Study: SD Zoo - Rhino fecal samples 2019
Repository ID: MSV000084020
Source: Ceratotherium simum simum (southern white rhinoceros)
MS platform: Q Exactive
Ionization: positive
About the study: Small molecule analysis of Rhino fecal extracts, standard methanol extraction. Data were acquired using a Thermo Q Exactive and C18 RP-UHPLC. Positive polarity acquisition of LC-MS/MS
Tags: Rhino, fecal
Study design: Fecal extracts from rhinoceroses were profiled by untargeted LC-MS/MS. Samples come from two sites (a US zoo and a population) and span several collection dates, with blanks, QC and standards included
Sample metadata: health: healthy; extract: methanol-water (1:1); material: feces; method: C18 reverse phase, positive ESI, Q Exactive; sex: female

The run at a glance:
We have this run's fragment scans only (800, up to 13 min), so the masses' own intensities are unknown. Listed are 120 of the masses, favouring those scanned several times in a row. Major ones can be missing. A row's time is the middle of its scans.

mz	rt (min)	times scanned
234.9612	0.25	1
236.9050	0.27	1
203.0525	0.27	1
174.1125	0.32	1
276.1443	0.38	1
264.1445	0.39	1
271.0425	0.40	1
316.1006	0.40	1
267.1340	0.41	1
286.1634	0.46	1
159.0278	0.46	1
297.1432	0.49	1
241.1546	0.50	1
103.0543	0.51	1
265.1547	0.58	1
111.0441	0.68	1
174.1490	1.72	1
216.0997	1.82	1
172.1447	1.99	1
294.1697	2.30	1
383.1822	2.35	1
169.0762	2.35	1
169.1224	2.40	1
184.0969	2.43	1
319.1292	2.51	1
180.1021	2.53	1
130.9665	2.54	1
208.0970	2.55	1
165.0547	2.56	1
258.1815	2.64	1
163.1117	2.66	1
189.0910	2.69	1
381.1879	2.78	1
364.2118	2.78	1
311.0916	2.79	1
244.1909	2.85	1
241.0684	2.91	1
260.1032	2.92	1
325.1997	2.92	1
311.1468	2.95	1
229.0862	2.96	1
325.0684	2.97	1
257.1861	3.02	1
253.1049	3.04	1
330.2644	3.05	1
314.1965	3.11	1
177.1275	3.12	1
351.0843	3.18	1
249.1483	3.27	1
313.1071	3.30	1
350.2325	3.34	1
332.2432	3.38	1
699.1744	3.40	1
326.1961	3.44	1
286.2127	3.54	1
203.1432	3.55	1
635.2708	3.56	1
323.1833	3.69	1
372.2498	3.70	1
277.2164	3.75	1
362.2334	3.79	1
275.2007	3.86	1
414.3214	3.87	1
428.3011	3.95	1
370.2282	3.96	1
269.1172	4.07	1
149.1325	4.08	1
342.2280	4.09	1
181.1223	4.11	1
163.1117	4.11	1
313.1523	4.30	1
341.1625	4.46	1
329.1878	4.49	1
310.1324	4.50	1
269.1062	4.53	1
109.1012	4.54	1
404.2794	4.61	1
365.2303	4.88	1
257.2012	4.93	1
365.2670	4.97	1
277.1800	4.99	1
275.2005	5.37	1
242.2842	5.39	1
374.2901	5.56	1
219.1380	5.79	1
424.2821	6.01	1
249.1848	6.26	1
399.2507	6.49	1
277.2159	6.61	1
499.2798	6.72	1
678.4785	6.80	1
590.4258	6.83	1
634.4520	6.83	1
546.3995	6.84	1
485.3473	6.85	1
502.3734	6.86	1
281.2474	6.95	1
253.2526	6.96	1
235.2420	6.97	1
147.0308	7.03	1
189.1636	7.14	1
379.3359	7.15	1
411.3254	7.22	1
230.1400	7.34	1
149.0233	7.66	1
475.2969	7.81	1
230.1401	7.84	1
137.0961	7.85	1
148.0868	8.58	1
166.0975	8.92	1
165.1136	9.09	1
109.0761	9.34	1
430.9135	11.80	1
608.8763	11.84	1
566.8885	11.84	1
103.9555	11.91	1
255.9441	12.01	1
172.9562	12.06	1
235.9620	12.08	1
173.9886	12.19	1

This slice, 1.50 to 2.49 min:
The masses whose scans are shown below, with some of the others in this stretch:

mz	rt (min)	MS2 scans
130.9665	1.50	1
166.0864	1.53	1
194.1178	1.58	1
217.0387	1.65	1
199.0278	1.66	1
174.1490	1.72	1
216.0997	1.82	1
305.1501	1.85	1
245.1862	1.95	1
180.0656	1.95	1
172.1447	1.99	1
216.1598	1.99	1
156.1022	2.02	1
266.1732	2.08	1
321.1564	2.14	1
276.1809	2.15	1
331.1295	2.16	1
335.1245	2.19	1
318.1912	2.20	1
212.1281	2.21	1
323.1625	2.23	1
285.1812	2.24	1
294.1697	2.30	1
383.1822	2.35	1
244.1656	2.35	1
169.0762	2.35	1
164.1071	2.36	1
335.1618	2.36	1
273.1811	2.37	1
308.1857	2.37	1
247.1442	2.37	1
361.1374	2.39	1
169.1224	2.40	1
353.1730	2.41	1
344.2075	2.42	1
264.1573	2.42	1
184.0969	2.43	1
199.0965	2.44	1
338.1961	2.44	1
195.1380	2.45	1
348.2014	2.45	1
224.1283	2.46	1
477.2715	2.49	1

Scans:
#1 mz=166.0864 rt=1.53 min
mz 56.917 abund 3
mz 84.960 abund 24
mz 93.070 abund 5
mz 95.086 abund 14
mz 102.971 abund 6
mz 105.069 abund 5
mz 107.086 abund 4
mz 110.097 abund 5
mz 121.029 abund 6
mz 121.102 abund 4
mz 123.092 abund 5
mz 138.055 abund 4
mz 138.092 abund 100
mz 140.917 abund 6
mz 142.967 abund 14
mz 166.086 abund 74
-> The ion is C9H12NO2+.
Peak formulas, by exact mass:
166.086 C9H12NO2+ precursor
138.092 C8H12NO+ loss of CO
138.055 C7H8NO2+ loss of C2H4
121.029 C7H5O2+ loss of C2H7N
110.097 C7H12N+ loss of C2O2
107.086 C8H11+ loss of CHNO2
105.069 C8H9+ loss of CH3NO2
95.086 C7H11+ loss of C2HNO2
93.070 C7H9+ loss of C2H3NO2

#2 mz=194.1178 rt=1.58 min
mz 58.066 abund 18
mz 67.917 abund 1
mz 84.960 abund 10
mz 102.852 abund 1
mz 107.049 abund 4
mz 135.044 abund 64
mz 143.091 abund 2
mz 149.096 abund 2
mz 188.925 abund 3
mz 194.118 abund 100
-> The ion is C11H16NO2+.
Peak formulas, by exact mass:
194.118 C11H16NO2+ precursor
135.044 C8H7O2+ loss of C3H9N
107.049 C7H7O+ loss of C4H9NO
58.066 C3H8N+
Chance of each structure for C11H16NO2 [M]+:
(4-carboxyphenyl)methyl-trimethylazanium, C[N+](C)(C)Cc1ccc(C(=O)O)cc1, p=32%
(3-carboxyphenyl)methyl-trimethylazanium, C[N+](C)(C)Cc1cccc(C(=O)O)c1, p=5%
other, p=63%

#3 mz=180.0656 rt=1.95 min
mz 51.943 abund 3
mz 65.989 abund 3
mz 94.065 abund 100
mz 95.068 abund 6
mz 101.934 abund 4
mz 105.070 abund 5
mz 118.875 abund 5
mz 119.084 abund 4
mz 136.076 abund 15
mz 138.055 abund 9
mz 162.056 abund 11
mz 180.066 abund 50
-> [M+H]+ of C9H9NO3: 4-Acetamidobenzoic acid, CC(=O)Nc1ccc(C(=O)O)cc1. Class: Benzene and substituted derivatives.
Peak formulas, by exact mass:
180.066 C9H10NO3+ precursor
162.056 C9H8NO2+ loss of H2O
138.055 C7H8NO2+ loss of C2H2O
136.076 C8H10NO+ loss of CO2
105.070 C8H9+ loss of CHNO3
94.065 C6H8N+ loss of C3H2O3
Chance of each structure for C9H9NO3 [M+H]+:
4-Acetamidobenzoic acid, CC(=O)Nc1ccc(C(=O)O)cc1, p=90%
other, p=10%

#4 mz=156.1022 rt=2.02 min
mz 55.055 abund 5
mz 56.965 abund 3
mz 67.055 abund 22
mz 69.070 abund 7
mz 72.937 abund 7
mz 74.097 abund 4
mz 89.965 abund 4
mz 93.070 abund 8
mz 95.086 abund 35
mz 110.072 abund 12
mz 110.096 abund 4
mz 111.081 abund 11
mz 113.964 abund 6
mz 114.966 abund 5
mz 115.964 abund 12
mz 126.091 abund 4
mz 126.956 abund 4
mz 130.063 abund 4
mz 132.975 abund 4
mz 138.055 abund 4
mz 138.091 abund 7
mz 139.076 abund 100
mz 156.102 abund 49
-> The ion is C8H14NO2+.
Peak formulas, by exact mass:
156.102 C8H14NO2+ precursor
139.076 C8H11O2+ loss of NH3
138.091 C8H12NO+ loss of H2O
126.091 C7H12NO+ loss of CH2O
111.081 C7H11O+ loss of CH3NO
110.096 C7H12N+ loss of CH2O2
95.086 C7H11+ loss of CH3NO2
93.070 C7H9+ loss of CH5NO2
69.070 C5H9+ loss of C3H5NO2
67.055 C5H7+ loss of C3H7NO2
55.055 C4H7+

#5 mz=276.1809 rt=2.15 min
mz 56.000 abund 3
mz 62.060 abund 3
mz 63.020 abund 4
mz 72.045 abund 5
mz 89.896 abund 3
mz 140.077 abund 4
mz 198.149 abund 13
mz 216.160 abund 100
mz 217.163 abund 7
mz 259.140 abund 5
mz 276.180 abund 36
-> Ion C13H26NO5+, likely [M+H]+ of C13H25NO5; structure open.
Peak formulas, by exact mass:
276.180 C13H26NO5+ precursor
216.160 C11H22NO3+ loss of C2H4O2
198.149 C11H20NO2+ loss of C2H6O3
72.045 C3H6NO+

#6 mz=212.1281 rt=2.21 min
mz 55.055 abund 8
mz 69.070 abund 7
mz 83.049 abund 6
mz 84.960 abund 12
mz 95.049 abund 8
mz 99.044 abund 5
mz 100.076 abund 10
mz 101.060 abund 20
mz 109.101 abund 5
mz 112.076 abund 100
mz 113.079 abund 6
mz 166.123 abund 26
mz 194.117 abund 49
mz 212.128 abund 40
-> The ion is C11H18NO3+.
Peak formulas, by exact mass:
212.128 C11H18NO3+ precursor
194.117 C11H16NO2+ loss of H2O
166.123 C10H16NO+ loss of CH2O2
112.076 C6H10NO+
109.101 C8H13+
101.060 C5H9O2+
100.076 C5H10NO+
99.044 C5H7O2+
95.049 C6H7O+
83.049 C5H7O+
69.070 C5H9+
55.055 C4H7+

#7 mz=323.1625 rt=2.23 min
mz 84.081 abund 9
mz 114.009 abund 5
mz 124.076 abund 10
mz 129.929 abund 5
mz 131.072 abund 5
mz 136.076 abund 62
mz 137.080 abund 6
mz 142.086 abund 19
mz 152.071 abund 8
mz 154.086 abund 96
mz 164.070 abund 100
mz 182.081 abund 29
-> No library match. No formula scored well. Fragments with one fitting formula: 152.071 C8H10NO2+, 142.086 C7H12NO2+, 136.076 C8H10NO+, 124.076 C7H10NO+, 84.081 C5H10N+. Possible markers: 136.076 (tyrosine immonium).

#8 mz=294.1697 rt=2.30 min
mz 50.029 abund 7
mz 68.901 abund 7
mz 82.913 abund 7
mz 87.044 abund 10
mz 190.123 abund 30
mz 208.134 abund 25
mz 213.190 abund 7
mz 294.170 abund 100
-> The ion is C16H24NO4+.
Peak formulas, by exact mass:
294.170 C16H24NO4+ precursor
208.134 C12H18NO2+ loss of C4H6O2
190.123 C12H16NO+
87.044 C4H7O2+

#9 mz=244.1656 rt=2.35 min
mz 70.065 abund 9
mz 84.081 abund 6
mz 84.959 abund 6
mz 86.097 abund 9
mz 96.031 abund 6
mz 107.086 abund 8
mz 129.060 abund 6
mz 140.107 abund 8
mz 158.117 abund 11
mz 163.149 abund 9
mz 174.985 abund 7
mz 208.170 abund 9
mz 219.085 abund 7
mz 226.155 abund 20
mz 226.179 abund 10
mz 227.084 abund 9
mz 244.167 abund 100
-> Best ion formula, uncertain: C11H22N3O3+. This spectrum alone may not be enough to confirm it.
Peak formulas, by exact mass:
244.167 C11H22N3O3+ precursor
226.155 C11H20N3O2+ loss of H2O
158.117 C8H16NO2+ loss of C3H6N2O
140.107 C8H14NO+
107.086 C8H11+
96.031 C4H4N2O+•
86.097 C5H12N+
84.081 C5H10N+
70.065 C4H8N+

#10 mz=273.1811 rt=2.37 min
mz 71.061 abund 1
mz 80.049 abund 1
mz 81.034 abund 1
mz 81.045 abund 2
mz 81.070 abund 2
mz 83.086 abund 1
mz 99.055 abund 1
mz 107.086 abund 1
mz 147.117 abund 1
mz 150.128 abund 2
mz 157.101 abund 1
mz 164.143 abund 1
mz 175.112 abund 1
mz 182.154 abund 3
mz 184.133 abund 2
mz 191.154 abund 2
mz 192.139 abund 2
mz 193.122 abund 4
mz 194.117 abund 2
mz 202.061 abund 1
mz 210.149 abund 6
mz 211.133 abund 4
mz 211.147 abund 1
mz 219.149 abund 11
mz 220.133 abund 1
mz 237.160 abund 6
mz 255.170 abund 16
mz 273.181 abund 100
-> Ion C13H25N2O4+, likely [M+H]+ of C13H24N2O4; structure open.
Peak formulas, by exact mass:
273.181 C13H25N2O4+ precursor
255.170 C13H23N2O3+ loss of H2O
237.160 C13H21N2O2+ loss of 2 H2O
220.133 C13H18NO2+ loss of 2 H2O + NH3
219.149 C13H19N2O+ loss of 3 H2O
211.133 C12H19O3+ loss of CH6N2O
210.149 C12H20NO2+ loss of CH5NO2
194.117 C11H16NO2+
193.122 C12H17O2+
192.139 C12H18NO+
191.154 C12H19N2+
184.133 C10H18NO2+ loss of C3H7NO2
182.154 C11H20NO+ loss of C2H5NO3
175.112 C12H15O+
164.143 C11H18N+
157.101 C12H13+
150.128 C10H16N+
147.117 C11H15+
107.086 C8H11+
99.055 C4H7N2O+
83.086 C6H11+
81.070 C6H9+
81.045 C4H5N2+
81.034 C5H5O+
80.049 C5H6N+
71.061 C3H7N2+

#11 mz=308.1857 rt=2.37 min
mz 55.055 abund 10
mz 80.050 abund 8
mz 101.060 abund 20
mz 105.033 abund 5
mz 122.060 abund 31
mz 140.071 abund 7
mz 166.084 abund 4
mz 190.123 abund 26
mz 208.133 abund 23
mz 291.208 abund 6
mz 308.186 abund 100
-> Best ion formula, uncertain: C17H26NO4+.
Peak formulas, by exact mass:
308.186 C17H26NO4+ precursor
208.133 C12H18NO2+
190.123 C12H16NO+
140.071 C7H10NO2+
122.060 C7H8NO+
105.033 C7H5O+
101.060 C5H9O2+
80.050 C5H6N+
55.055 C4H7+

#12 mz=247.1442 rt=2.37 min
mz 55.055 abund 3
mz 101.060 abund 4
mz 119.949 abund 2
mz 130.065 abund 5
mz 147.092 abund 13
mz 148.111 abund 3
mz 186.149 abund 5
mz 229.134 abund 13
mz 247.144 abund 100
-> The ion is C14H19N2O2+.
Peak formulas, by exact mass:
247.144 C14H19N2O2+ precursor
229.134 C14H17N2O+ loss of H2O
148.111 C10H14N+ loss of C4H5NO2
147.092 C9H11N2+
130.065 C9H8N+
101.060 C5H9O2+
55.055 C4H7+

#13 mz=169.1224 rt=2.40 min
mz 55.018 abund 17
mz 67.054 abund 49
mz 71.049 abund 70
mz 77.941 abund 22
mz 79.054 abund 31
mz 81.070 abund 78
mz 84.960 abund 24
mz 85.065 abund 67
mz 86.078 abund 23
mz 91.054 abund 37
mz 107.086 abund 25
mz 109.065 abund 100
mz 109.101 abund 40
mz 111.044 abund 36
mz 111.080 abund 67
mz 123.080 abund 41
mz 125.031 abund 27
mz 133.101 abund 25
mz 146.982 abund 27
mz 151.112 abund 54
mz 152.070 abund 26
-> The ion is C10H17O2+.
Peak formulas, by exact mass:
151.112 C10H15O+ loss of H2O
133.101 C10H13+ loss of 2 H2O
123.080 C8H11O+ loss of C2H6O
111.080 C7H11O+ loss of C3H6O
111.044 C6H7O2+ loss of C4H10
109.101 C8H13+ loss of C2H4O2
109.065 C7H9O+ loss of C3H8O
107.086 C8H11+ loss of C2H6O2
91.054 C7H7+
85.065 C5H9O+ loss of C5H8O
81.070 C6H9+ loss of C4H8O2
79.054 C6H7+ loss of C4H10O2
71.049 C4H7O+ loss of C6H10O
67.054 C5H7+
55.018 C3H3O+

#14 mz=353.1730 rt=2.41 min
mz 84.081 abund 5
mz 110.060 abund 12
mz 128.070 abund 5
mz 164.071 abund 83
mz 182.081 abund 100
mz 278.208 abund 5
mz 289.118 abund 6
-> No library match. No formula scored well. Fragments with one fitting formula: 110.060 C6H8NO+, 84.081 C5H10N+.

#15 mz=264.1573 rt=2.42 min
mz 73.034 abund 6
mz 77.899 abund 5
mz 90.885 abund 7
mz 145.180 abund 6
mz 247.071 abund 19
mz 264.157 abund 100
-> Best ion formula, uncertain: C13H23NNaO3+. This ion alone may not settle the call.

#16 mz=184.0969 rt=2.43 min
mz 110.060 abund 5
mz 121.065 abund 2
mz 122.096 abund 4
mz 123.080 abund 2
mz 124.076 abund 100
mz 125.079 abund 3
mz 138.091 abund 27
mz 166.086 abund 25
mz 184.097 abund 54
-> Ion C9H14NO3+, likely [M+H]+ of C9H13NO3; structure open.
Peak formulas, by exact mass:
184.097 C9H14NO3+ precursor
166.086 C9H12NO2+ loss of H2O
138.091 C8H12NO+ loss of CH2O2
124.076 C7H10NO+ loss of C2H4O2
110.060 C6H8NO+ loss of C3H6O2
Chance of each structure for C9H13NO3 [M+H]+:
CC1(C)OC(=O)C2C(=O)NCCC21, p=7%
O=C(O)CC12CCCN1C(=O)CC2 (in silico), p=4%
other, p=89%

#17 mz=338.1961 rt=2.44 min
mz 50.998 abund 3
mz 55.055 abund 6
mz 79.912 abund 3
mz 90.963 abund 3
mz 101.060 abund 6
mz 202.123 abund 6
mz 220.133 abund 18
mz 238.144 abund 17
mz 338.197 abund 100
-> The ion is C18H28NO5+.
Peak formulas, by exact mass:
338.197 C18H28NO5+ precursor
238.144 C13H20NO3+
220.133 C13H18NO2+
202.123 C13H16NO+
101.060 C5H9O2+
55.055 C4H7+
Chance of each structure for C18H27NO5 [M+H]+:
Neosarranicine, CC=C(C)C(=O)OC1CCN2CCC(COC(=O)C(=CC)CO)C12, p=11%
3,6-tigloyloxy-7-hydroxytropane, CC=C(C)C(=O)OC1CC2C(O)C(OC(=O)C(C)=CC)C(C1)N2C, p=6%
other, p=83%

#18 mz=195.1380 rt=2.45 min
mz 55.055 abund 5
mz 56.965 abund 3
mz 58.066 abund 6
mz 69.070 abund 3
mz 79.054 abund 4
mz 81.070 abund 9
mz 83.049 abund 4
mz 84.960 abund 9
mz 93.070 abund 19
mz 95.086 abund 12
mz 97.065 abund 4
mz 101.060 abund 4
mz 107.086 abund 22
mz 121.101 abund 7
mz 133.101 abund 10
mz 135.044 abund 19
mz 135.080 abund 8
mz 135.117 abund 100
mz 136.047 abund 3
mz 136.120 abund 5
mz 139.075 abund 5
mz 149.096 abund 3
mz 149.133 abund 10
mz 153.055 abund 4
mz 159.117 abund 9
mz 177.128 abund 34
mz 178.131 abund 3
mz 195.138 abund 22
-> The ion is C12H19O2+. Class: Lactones.
Peak formulas, by exact mass:
195.138 C12H19O2+ precursor
177.128 C12H17O+ loss of H2O
159.117 C12H15+ loss of 2 H2O
149.133 C11H17+ loss of CH2O2
139.075 C8H11O2+ loss of C4H8
135.117 C10H15+ loss of C2H4O2
135.080 C9H11O+ loss of C3H8O
133.101 C10H13+ loss of C2H6O2
121.101 C9H13+ loss of C3H6O2
107.086 C8H11+ loss of C4H8O2
101.060 C5H9O2+ loss of C7H10
97.065 C6H9O+ loss of C6H10O
95.086 C7H11+
93.070 C7H9+
81.070 C6H9+
79.054 C6H7+
55.055 C4H7+

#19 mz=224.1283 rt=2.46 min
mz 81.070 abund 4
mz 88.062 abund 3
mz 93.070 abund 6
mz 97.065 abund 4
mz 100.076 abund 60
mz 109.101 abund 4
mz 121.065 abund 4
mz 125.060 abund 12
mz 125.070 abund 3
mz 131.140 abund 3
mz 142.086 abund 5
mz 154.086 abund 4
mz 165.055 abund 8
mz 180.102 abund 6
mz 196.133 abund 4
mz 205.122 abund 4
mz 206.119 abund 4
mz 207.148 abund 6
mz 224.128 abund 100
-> The ion is C12H18NO3+.
Peak formulas, by exact mass:
224.128 C12H18NO3+ precursor
206.119 C12H16NO2+ loss of H2O
196.133 C11H18NO2+ loss of CO
180.102 C10H14NO2+ loss of C2H4O
165.055 C9H9O3+ loss of C3H9N
154.086 C8H12NO2+ loss of C4H6O
142.086 C7H12NO2+ loss of C5H6O
125.060 C7H9O2+ loss of C5H9NO
121.065 C8H9O+
109.101 C8H13+
100.076 C5H10NO+
97.065 C6H9O+
93.070 C7H9+
81.070 C6H9+

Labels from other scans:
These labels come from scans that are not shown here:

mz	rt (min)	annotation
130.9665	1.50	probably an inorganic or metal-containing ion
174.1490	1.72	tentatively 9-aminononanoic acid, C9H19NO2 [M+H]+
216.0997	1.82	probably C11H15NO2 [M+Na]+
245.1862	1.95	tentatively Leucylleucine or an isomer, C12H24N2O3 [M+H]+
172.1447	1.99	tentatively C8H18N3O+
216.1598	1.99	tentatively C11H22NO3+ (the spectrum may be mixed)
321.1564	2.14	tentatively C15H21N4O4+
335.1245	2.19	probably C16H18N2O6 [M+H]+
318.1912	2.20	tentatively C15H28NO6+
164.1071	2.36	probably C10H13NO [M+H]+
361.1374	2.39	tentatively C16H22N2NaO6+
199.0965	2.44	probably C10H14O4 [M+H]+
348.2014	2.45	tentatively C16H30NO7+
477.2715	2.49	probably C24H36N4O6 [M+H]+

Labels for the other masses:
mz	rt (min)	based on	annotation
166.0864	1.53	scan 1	C9H12NO2+
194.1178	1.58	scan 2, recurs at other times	C11H16NO2+ (perhaps background, or a peak's tail)
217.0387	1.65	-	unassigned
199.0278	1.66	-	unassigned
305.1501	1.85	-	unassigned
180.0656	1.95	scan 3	4-Acetamidobenzoic acid, C9H9NO3 [M+H]+
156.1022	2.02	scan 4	C8H14NO2+
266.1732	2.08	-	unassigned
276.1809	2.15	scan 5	probably C13H25NO5 [M+H]+
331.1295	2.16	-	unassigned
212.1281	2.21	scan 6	C11H18NO3+
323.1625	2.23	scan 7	unassigned
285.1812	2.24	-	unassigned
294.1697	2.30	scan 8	C16H24NO4+
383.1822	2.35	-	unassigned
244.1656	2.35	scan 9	tentatively C11H22N3O3+
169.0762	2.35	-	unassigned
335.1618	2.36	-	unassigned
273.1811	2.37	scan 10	probably C13H24N2O4 [M+H]+
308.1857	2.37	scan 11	tentatively C17H26NO4+
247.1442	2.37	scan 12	C14H19N2O2+
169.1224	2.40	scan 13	C10H17O2+
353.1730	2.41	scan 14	unassigned
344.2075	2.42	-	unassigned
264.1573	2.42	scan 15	tentatively C13H23NNaO3+
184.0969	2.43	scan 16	probably C9H13NO3 [M+H]+
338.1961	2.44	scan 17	C18H28NO5+
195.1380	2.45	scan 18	C12H19O2+
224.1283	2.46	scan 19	C12H18NO3+